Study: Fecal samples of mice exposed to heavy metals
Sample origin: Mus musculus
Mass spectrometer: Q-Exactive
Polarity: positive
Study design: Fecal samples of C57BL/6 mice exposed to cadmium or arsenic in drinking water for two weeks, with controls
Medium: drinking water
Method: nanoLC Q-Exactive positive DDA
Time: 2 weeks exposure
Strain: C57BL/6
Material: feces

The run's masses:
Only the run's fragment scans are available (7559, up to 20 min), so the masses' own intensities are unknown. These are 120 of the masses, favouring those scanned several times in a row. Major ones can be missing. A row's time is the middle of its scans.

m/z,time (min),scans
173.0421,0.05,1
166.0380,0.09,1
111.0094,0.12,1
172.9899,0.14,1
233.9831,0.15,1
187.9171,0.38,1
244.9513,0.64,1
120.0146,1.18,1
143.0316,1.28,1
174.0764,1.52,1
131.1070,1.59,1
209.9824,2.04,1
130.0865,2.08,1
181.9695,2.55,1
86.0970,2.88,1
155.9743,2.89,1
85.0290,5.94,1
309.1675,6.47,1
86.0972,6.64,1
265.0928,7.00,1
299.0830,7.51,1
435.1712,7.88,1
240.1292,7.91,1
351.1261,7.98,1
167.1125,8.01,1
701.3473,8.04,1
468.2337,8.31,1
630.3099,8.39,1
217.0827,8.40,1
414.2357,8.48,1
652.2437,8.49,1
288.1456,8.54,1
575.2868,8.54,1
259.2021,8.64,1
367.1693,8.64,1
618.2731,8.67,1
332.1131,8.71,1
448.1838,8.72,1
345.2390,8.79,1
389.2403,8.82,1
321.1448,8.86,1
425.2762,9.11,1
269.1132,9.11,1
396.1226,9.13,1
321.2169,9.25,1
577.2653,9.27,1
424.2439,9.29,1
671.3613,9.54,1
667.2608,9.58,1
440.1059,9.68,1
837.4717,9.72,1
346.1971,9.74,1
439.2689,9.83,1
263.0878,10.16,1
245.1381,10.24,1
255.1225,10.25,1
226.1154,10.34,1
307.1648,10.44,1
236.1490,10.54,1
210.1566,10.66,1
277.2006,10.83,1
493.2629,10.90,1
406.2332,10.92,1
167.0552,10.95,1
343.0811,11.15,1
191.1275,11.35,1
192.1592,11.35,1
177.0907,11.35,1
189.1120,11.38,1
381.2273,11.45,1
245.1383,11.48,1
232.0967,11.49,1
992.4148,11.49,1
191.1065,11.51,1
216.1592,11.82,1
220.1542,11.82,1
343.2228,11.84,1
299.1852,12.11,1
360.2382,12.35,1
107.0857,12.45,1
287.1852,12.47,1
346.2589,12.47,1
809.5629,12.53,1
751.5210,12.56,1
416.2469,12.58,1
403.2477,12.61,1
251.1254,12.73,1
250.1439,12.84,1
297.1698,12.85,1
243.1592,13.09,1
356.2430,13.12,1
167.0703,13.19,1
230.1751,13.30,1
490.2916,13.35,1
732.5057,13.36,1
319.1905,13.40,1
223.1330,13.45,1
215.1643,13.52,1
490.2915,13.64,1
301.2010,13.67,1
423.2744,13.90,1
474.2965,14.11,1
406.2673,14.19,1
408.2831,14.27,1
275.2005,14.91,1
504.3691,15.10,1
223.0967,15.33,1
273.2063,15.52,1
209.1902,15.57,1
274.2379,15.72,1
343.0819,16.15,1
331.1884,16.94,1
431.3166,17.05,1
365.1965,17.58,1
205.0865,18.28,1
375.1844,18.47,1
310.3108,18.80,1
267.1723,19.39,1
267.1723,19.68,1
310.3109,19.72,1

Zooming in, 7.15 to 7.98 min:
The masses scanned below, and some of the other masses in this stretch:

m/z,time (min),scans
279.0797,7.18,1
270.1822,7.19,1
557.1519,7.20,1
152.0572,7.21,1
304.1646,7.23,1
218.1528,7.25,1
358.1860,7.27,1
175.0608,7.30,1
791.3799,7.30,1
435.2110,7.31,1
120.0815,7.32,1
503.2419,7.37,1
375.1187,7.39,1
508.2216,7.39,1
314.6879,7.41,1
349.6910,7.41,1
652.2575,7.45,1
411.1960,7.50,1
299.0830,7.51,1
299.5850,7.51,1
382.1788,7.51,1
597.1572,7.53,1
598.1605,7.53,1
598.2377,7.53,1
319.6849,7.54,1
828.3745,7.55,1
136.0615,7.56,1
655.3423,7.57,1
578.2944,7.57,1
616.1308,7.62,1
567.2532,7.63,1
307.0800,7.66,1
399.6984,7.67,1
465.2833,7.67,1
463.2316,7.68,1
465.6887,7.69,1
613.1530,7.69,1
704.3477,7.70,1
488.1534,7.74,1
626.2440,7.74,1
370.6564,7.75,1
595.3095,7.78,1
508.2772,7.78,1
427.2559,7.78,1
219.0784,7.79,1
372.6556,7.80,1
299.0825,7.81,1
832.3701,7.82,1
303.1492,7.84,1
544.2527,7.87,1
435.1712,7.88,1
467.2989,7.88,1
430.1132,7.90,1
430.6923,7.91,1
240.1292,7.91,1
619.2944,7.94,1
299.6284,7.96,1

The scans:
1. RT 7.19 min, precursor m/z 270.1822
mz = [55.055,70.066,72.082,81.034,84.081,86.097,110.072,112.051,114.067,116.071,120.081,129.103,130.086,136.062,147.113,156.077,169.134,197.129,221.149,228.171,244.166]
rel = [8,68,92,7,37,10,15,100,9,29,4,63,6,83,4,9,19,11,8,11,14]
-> Low-mass fragments fit 156.077 C6H10N3O2+, 116.071 C5H10NO2+, 86.097 C5H12N+, 84.081 C5H10N+, 81.034 C5H5O+, 72.082 C4H10N+, 70.066 C4H8N+, 55.055 C4H7+. No confident formula. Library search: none.

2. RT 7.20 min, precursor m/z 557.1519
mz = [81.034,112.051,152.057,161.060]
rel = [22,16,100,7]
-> Likely formula C19H25N8O10P ([M+H]+, ion C19H26N8O10P+).
Ranked candidates for C19H25N8O10P [M+H]+: N=c1ccn(C2CC(OP(=O)(O)OCC3OC(n4cnc5c(O)nc(=N)[nH]c54)CC3O)C(CO)O2)c(O)n1 (0.16); Nc1ccn(C2CC(O)C(COP(=O)(O)OC3CC(n4cnc5c(=O)[nH]c(N)nc54)OC3CO)O2)c(=O)n1 (0.04); not listed (0.80)
Annotated peaks: 112.051: C4H6N3O+; 81.034: C5H5O+

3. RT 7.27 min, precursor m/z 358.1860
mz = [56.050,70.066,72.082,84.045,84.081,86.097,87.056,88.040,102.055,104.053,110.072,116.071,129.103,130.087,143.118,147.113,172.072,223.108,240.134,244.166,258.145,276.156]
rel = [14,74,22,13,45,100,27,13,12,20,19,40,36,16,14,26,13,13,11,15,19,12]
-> Low-mass fragments fit 172.072 C6H10N3O3+, 147.113 C6H15N2O2+, 116.071 C5H10NO2+, 102.055 C4H8NO2+, 88.040 C3H6NO2+, 87.056 C3H7N2O+, 86.097 C5H12N+, 84.081 C5H10N+, 84.045 C4H6NO+, 72.082 C4H10N+, 70.066 C4H8N+, 56.050 C3H6N+. No confident formula. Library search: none.

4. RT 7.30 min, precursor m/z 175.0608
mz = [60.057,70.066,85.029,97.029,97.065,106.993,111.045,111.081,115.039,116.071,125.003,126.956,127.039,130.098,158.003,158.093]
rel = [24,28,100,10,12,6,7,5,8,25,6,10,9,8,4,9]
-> Low-mass fragments fit 115.039 C5H7O3+, 111.045 C6H7O2+, 97.065 C6H9O+, 97.029 C5H5O2+, 85.029 C4H5O2+, 70.066 C4H8N+. No confident formula. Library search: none.

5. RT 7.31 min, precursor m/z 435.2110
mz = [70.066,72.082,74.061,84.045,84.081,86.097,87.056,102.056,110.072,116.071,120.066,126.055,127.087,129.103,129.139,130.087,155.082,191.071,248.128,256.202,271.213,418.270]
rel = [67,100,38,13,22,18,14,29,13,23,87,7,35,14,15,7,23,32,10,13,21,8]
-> Low-mass fragments fit 129.139 C7H17N2+, 120.066 C4H10NO3+, 116.071 C5H10NO2+, 102.056 C4H8NO2+, 87.056 C3H7N2O+, 86.097 C5H12N+, 84.081 C5H10N+, 84.045 C4H6NO+, 74.061 C3H8NO+, 72.082 C4H10N+, 70.066 C4H8N+. No confident formula. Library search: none.

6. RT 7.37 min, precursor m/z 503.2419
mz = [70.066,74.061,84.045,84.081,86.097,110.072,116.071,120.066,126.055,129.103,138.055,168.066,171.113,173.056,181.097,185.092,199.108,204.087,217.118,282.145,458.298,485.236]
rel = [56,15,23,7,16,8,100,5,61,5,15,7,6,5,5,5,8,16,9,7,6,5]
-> Low-mass fragments fit 116.071 C5H10NO2+, 86.097 C5H12N+, 84.081 C5H10N+, 84.045 C4H6NO+, 74.061 C3H8NO+, 70.066 C4H8N+. No confident formula. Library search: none.

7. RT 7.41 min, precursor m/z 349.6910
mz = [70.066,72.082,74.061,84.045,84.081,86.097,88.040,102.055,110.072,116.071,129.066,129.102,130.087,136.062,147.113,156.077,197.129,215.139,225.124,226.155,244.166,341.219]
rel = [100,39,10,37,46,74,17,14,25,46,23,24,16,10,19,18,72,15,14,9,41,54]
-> Low-mass fragments fit 147.113 C6H15N2O2+, 129.066 C5H9N2O2+, 116.071 C5H10NO2+, 102.055 C4H8NO2+, 88.040 C3H6NO2+, 86.097 C5H12N+, 84.081 C5H10N+, 84.045 C4H6NO+, 74.061 C3H8NO+, 72.082 C4H10N+, 70.066 C4H8N+. No confident formula. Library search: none.

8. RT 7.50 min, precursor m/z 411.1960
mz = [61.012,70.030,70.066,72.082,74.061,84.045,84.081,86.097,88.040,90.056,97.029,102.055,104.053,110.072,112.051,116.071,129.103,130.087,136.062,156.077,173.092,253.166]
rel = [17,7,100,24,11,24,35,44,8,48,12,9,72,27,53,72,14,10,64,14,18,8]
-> Low-mass fragments fit 173.092 C7H13N2O3+, 156.077 C6H10N3O2+, 116.071 C5H10NO2+, 102.055 C4H8NO2+, 97.029 C5H5O2+, 90.056 C3H8NO2+, 88.040 C3H6NO2+, 86.097 C5H12N+, 84.081 C5H10N+, 84.045 C4H6NO+, 74.061 C3H8NO+, 72.082 C4H10N+, 70.066 C4H8N+, 70.030 C3H4NO+. No confident formula. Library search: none.

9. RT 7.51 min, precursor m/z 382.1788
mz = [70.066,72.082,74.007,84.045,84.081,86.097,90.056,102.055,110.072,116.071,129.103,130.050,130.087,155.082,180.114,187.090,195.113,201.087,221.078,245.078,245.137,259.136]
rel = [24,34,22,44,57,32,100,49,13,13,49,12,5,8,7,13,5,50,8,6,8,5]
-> Low-mass fragments fit 130.050 C5H8NO3+, 116.071 C5H10NO2+, 102.055 C4H8NO2+, 90.056 C3H8NO2+, 86.097 C5H12N+, 84.081 C5H10N+, 84.045 C4H6NO+, 72.082 C4H10N+, 70.066 C4H8N+. No confident formula. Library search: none.

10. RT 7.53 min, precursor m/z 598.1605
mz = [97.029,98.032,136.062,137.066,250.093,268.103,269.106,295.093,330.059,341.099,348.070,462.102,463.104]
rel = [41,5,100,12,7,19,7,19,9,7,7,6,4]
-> [M+H]+ of C20H25N10O10P; a weak lead is Nc1ncnc2c1ncn2C1OC(COP(=O)(O)OC2C(CO)OC(n3cnc4c(N)ncnc43)C2O)C(O)C1O or something close to it. Likely class: Purine nucleotides. The selected precursor is its M+1 isotope peak.

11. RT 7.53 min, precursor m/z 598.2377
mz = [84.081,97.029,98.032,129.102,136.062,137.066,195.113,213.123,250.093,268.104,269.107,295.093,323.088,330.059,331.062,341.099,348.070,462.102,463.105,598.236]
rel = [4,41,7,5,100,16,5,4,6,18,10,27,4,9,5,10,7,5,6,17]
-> Likely formula C26H31N9O8 ([M+H]+, ion C26H32N9O8+). This scan alone may not settle the call.
Annotated peaks: 598.236: C26H32N9O8+ precursor; 348.070: C12H10N7O6+; 330.059: C12H8N7O5+; 295.093: C13H15N2O6+; 129.102: C6H13N2O+; 97.029: C5H5O2+; 84.081: C5H10N+

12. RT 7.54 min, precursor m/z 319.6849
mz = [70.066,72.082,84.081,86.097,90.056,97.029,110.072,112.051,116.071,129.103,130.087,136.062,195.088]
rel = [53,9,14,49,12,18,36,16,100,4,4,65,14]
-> Low-mass fragments fit 116.071 C5H10NO2+, 97.029 C5H5O2+, 90.056 C3H8NO2+, 86.097 C5H12N+, 84.081 C5H10N+, 72.082 C4H10N+, 70.066 C4H8N+. No confident formula. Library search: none.

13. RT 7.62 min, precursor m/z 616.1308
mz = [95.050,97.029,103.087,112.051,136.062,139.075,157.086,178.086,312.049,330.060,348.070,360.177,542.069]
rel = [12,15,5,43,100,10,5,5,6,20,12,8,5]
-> Low-mass fragments fit 112.051 C4H6N3O+, 103.087 C4H11N2O+, 97.029 C5H5O2+, 95.050 C6H7O+. No confident formula. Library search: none.

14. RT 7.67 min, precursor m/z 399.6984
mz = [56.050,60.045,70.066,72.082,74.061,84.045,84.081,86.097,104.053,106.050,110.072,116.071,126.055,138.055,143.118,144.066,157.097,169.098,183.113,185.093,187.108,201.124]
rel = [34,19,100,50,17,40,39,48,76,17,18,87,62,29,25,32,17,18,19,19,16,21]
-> Low-mass fragments fit 144.066 C6H10NO3+, 116.071 C5H10NO2+, 106.050 C3H8NO3+, 86.097 C5H12N+, 84.081 C5H10N+, 84.045 C4H6NO+, 74.061 C3H8NO+, 72.082 C4H10N+, 70.066 C4H8N+, 60.045 C2H6NO+, 56.050 C3H6N+. No confident formula. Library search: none.

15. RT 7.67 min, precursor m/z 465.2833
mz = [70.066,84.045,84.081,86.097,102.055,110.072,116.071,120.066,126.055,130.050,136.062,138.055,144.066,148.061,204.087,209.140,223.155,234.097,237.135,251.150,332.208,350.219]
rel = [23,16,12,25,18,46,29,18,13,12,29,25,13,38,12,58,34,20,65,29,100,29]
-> Likely formula C22H36N6O5 ([M+H]+, ion C22H37N6O5+).
Annotated peaks: 350.219: C17H28N5O3+ (loss of C5H9NO2); 332.208: C17H26N5O2+ (loss of C5H11NO3); 251.150: C12H19N4O2+; 237.135: C11H17N4O2+; 204.087: C8H14NO5+; 148.061: C5H10NO4+; 144.066: C6H10NO3+; 138.055: C7H8NO2+; 136.062: C5H6N5+; 130.050: C5H8NO3+; 126.055: C6H8NO2+; 120.066: C4H10NO3+; 116.071: C5H10NO2+; 110.072: C5H8N3+; 102.055: C4H8NO2+; 86.097: C5H12N+; 84.081: C5H10N+; 84.045: C4H6NO+; 70.066: C4H8N+

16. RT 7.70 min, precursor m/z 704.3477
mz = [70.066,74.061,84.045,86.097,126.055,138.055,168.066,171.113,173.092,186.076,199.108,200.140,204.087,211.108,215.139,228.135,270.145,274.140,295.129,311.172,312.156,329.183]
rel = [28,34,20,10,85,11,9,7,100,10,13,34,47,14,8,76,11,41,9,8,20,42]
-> Likely formula C29H49N7O13 ([M+H]+, ion C29H50N7O13+). Likely class: Carboxylic acids and derivatives.
Annotated peaks: 312.156: C14H22N3O5+; 295.129: C14H19N2O5+; 274.140: C11H20N3O5+; 270.145: C12H20N3O4+; 228.135: C10H18N3O3+; 215.139: C10H19N2O3+; 211.108: C10H15N2O3+; 204.087: C8H14NO5+; 200.140: C9H18N3O2+; 199.108: C9H15N2O3+; 186.076: C8H12NO4+; 173.092: C7H13N2O3+; 171.113: C8H15N2O2+; 168.066: C8H10NO3+; 138.055: C7H8NO2+; 126.055: C6H8NO2+; 86.097: C5H12N+; 84.045: C4H6NO+; 74.061: C3H8NO+; 70.066: C4H8N+

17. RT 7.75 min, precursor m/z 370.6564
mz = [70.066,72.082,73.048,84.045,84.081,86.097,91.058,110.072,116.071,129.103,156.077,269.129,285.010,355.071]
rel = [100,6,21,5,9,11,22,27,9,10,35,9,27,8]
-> Low-mass fragments fit 156.077 C6H10N3O2+, 116.071 C5H10NO2+, 86.097 C5H12N+, 84.081 C5H10N+, 72.082 C4H10N+, 70.066 C4H8N+. No confident formula. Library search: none.

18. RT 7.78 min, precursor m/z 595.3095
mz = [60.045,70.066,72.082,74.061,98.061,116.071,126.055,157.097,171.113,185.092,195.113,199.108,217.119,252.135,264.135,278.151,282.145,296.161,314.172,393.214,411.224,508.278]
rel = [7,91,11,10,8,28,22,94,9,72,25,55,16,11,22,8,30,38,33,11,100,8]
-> Likely formula C27H42N6O9 ([M+H]+, ion C27H43N6O9+).
Ranked candidates for C27H42N6O9 [M+H]+: CC(O)C(NC(=O)C1CCCN1C(=O)C1CCCN1C(=O)C1CCCN1C(=O)C(N)CO)C(=O)N1CCCC1C(=O)O (in silico) (0.22); not listed (0.78)
Annotated peaks: 508.278: C24H38N5O7+ (loss of C3H5NO2); 411.224: C19H31N4O6+ (loss of C8H12N2O3); 314.172: C14H24N3O5+; 296.161: C14H22N3O4+; 282.145: C13H20N3O4+; 278.151: C14H20N3O3+; 264.135: C13H18N3O3+; 252.135: C12H18N3O3+; 217.119: C9H17N2O4+; 199.108: C9H15N2O3+; 195.113: C10H15N2O2+; 185.092: C8H13N2O3+; 171.113: C8H15N2O2+; 157.097: C7H13N2O2+; 126.055: C6H8NO2+; 116.071: C5H10NO2+; 98.061: C5H8NO+; 74.061: C3H8NO+; 72.082: C4H10N+; 70.066: C4H8N+; 60.045: C2H6NO+

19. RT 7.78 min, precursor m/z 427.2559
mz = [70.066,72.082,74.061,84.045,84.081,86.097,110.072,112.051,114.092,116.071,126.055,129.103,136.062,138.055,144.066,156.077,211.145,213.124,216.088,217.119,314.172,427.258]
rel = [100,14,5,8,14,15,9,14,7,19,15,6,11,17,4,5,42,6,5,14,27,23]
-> Likely formula C20H34N4O6 ([M+H]+, ion C20H35N4O6+). Likely class: Polypeptides.
Ranked candidates for C20H34N4O6 [M+H]+: CC(C)CC(N)C(=O)N1CCCC1C(=O)N1CCCC1C(=O)NC(C(=O)O)C(C)O (in silico) (0.05); CCC(C)C(N)C(=O)N1CCCC1C(=O)N1CCCC1C(=O)NC(C(=O)O)C(C)O (in silico) (0.05); not listed (0.90)
Annotated peaks: 427.258: C20H35N4O6+ precursor; 314.172: C14H24N3O5+ (loss of C6H11NO); 217.119: C9H17N2O4+; 216.088: C9H14NO5+; 213.124: C10H17N2O3+; 211.145: C11H19N2O2+; 156.077: C6H10N3O2+; 144.066: C6H10NO3+; 138.055: C7H8NO2+; 129.103: C6H13N2O+; 126.055: C6H8NO2+; 116.071: C5H10NO2+; 114.092: C6H12NO+; 112.051: C4H6N3O+; 110.072: C5H8N3+; 86.097: C5H12N+; 84.081: C5H10N+; 84.045: C4H6NO+; 74.061: C3H8NO+; 72.082: C4H10N+; 70.066: C4H8N+

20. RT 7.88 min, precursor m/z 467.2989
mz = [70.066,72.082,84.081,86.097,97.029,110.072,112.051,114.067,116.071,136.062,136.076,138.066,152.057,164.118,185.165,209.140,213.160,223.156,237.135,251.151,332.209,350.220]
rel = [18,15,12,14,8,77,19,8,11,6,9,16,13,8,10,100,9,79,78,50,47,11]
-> Likely formula C22H38N6O5 ([M+H]+, ion C22H39N6O5+). Likely class: Polypeptides.
Annotated peaks: 350.220: C17H28N5O3+ (loss of C5H11NO2); 332.209: C17H26N5O2+ (loss of C5H13NO3); 251.151: C12H19N4O2+; 237.135: C11H17N4O2+; 213.160: C11H21N2O2+; 185.165: C10H21N2O+; 164.118: C9H14N3+; 152.057: C5H6N5O+; 138.066: C6H8N3O+; 136.076: C8H10NO+; 136.062: C5H6N5+; 116.071: C5H10NO2+; 114.067: C4H8N3O+; 112.051: C4H6N3O+; 110.072: C5H8N3+; 97.029: C5H5O2+; 86.097: C5H12N+; 84.081: C5H10N+; 72.082: C4H10N+; 70.066: C4H8N+

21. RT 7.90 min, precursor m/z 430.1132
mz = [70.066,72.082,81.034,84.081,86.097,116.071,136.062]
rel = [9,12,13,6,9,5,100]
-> Best ion formula, uncertain: C15H21N5O8P+.
Annotated peaks: 136.062: C5H6N5+; 116.071: C5H10NO2+; 86.097: C5H12N+; 84.081: C5H10N+; 81.034: C5H5O+; 72.082: C4H10N+; 70.066: C4H8N+

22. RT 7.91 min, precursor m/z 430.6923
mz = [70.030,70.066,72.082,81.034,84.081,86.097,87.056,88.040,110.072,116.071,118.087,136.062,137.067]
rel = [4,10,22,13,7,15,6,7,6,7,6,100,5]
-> Low-mass fragments fit 118.087 C5H12NO2+, 116.071 C5H10NO2+, 88.040 C3H6NO2+, 87.056 C3H7N2O+, 86.097 C5H12N+, 84.081 C5H10N+, 81.034 C5H5O+, 72.082 C4H10N+, 70.066 C4H8N+. No confident formula. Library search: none.

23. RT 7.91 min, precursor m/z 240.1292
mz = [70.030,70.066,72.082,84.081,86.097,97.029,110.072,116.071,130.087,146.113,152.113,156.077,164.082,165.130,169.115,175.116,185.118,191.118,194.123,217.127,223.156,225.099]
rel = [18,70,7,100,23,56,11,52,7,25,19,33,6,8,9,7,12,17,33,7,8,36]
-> Mass differences fit CH2O2 to 194.123. Low-mass fragments fit 72.082 C4H10N+. No confident formula. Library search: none.

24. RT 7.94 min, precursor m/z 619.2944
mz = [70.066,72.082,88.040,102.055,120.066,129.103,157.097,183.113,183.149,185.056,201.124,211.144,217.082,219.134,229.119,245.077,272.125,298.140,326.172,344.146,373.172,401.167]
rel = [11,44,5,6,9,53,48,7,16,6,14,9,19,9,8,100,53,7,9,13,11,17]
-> Likely formula C25H42N6O12 ([M+H]+, ion C25H43N6O12+).
Annotated peaks: 344.146: C14H22N3O7+; 326.172: C15H24N3O5+; 298.140: C13H20N3O5+; 272.125: C11H18N3O5+; 245.077: C9H13N2O6+; 229.119: C10H17N2O4+; 219.134: C9H19N2O4+; 217.082: C8H13N2O5+; 211.144: C11H19N2O2+; 201.124: C9H17N2O3+; 185.056: C7H9N2O4+; 183.149: C10H19N2O+; 183.113: C9H15N2O2+; 157.097: C7H13N2O2+; 129.103: C6H13N2O+; 120.066: C4H10NO3+; 102.055: C4H8NO2+; 88.040: C3H6NO2+; 72.082: C4H10N+; 70.066: C4H8N+

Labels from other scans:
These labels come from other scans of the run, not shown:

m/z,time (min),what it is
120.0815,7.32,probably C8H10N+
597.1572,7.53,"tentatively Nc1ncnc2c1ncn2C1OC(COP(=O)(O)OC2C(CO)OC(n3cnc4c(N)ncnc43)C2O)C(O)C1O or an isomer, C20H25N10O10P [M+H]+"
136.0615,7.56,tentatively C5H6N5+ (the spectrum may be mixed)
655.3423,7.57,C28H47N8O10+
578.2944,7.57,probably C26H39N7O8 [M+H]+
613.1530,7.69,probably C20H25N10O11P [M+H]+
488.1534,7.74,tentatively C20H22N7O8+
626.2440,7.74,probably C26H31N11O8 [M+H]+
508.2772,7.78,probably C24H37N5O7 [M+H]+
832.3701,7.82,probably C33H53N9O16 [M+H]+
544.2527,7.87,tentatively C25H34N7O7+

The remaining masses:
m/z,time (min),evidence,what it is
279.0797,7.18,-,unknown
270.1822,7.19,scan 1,unknown
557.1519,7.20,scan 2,probably C19H25N8O10P [M+H]+
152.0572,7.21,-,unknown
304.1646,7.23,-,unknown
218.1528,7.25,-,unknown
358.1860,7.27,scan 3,unknown
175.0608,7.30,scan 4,unknown
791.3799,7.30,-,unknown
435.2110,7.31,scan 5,unknown
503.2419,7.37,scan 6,unknown
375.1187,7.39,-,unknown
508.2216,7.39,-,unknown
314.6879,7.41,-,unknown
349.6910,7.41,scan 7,unknown
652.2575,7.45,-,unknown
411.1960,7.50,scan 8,unknown
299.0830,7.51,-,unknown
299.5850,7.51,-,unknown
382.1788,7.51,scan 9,unknown
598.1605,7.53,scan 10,perhaps an isotope peak of C20H26N10O10P+
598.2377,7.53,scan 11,probably C26H31N9O8 [M+H]+
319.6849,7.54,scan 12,unknown
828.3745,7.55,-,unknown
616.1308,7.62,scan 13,unknown
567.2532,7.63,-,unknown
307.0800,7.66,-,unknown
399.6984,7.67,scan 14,unknown
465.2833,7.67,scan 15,probably C22H36N6O5 [M+H]+
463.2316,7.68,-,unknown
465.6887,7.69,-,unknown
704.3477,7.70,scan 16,probably C29H49N7O13 [M+H]+
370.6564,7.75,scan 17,unknown
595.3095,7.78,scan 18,probably C27H42N6O9 [M+H]+
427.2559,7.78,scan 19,probably C20H34N4O6 [M+H]+
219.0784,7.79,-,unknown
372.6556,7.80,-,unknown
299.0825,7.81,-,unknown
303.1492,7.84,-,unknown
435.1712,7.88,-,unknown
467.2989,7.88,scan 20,probably C22H38N6O5 [M+H]+
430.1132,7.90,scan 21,tentatively C15H21N5O8P+
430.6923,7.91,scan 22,unknown
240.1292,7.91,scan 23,unknown
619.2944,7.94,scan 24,probably C25H42N6O12 [M+H]+
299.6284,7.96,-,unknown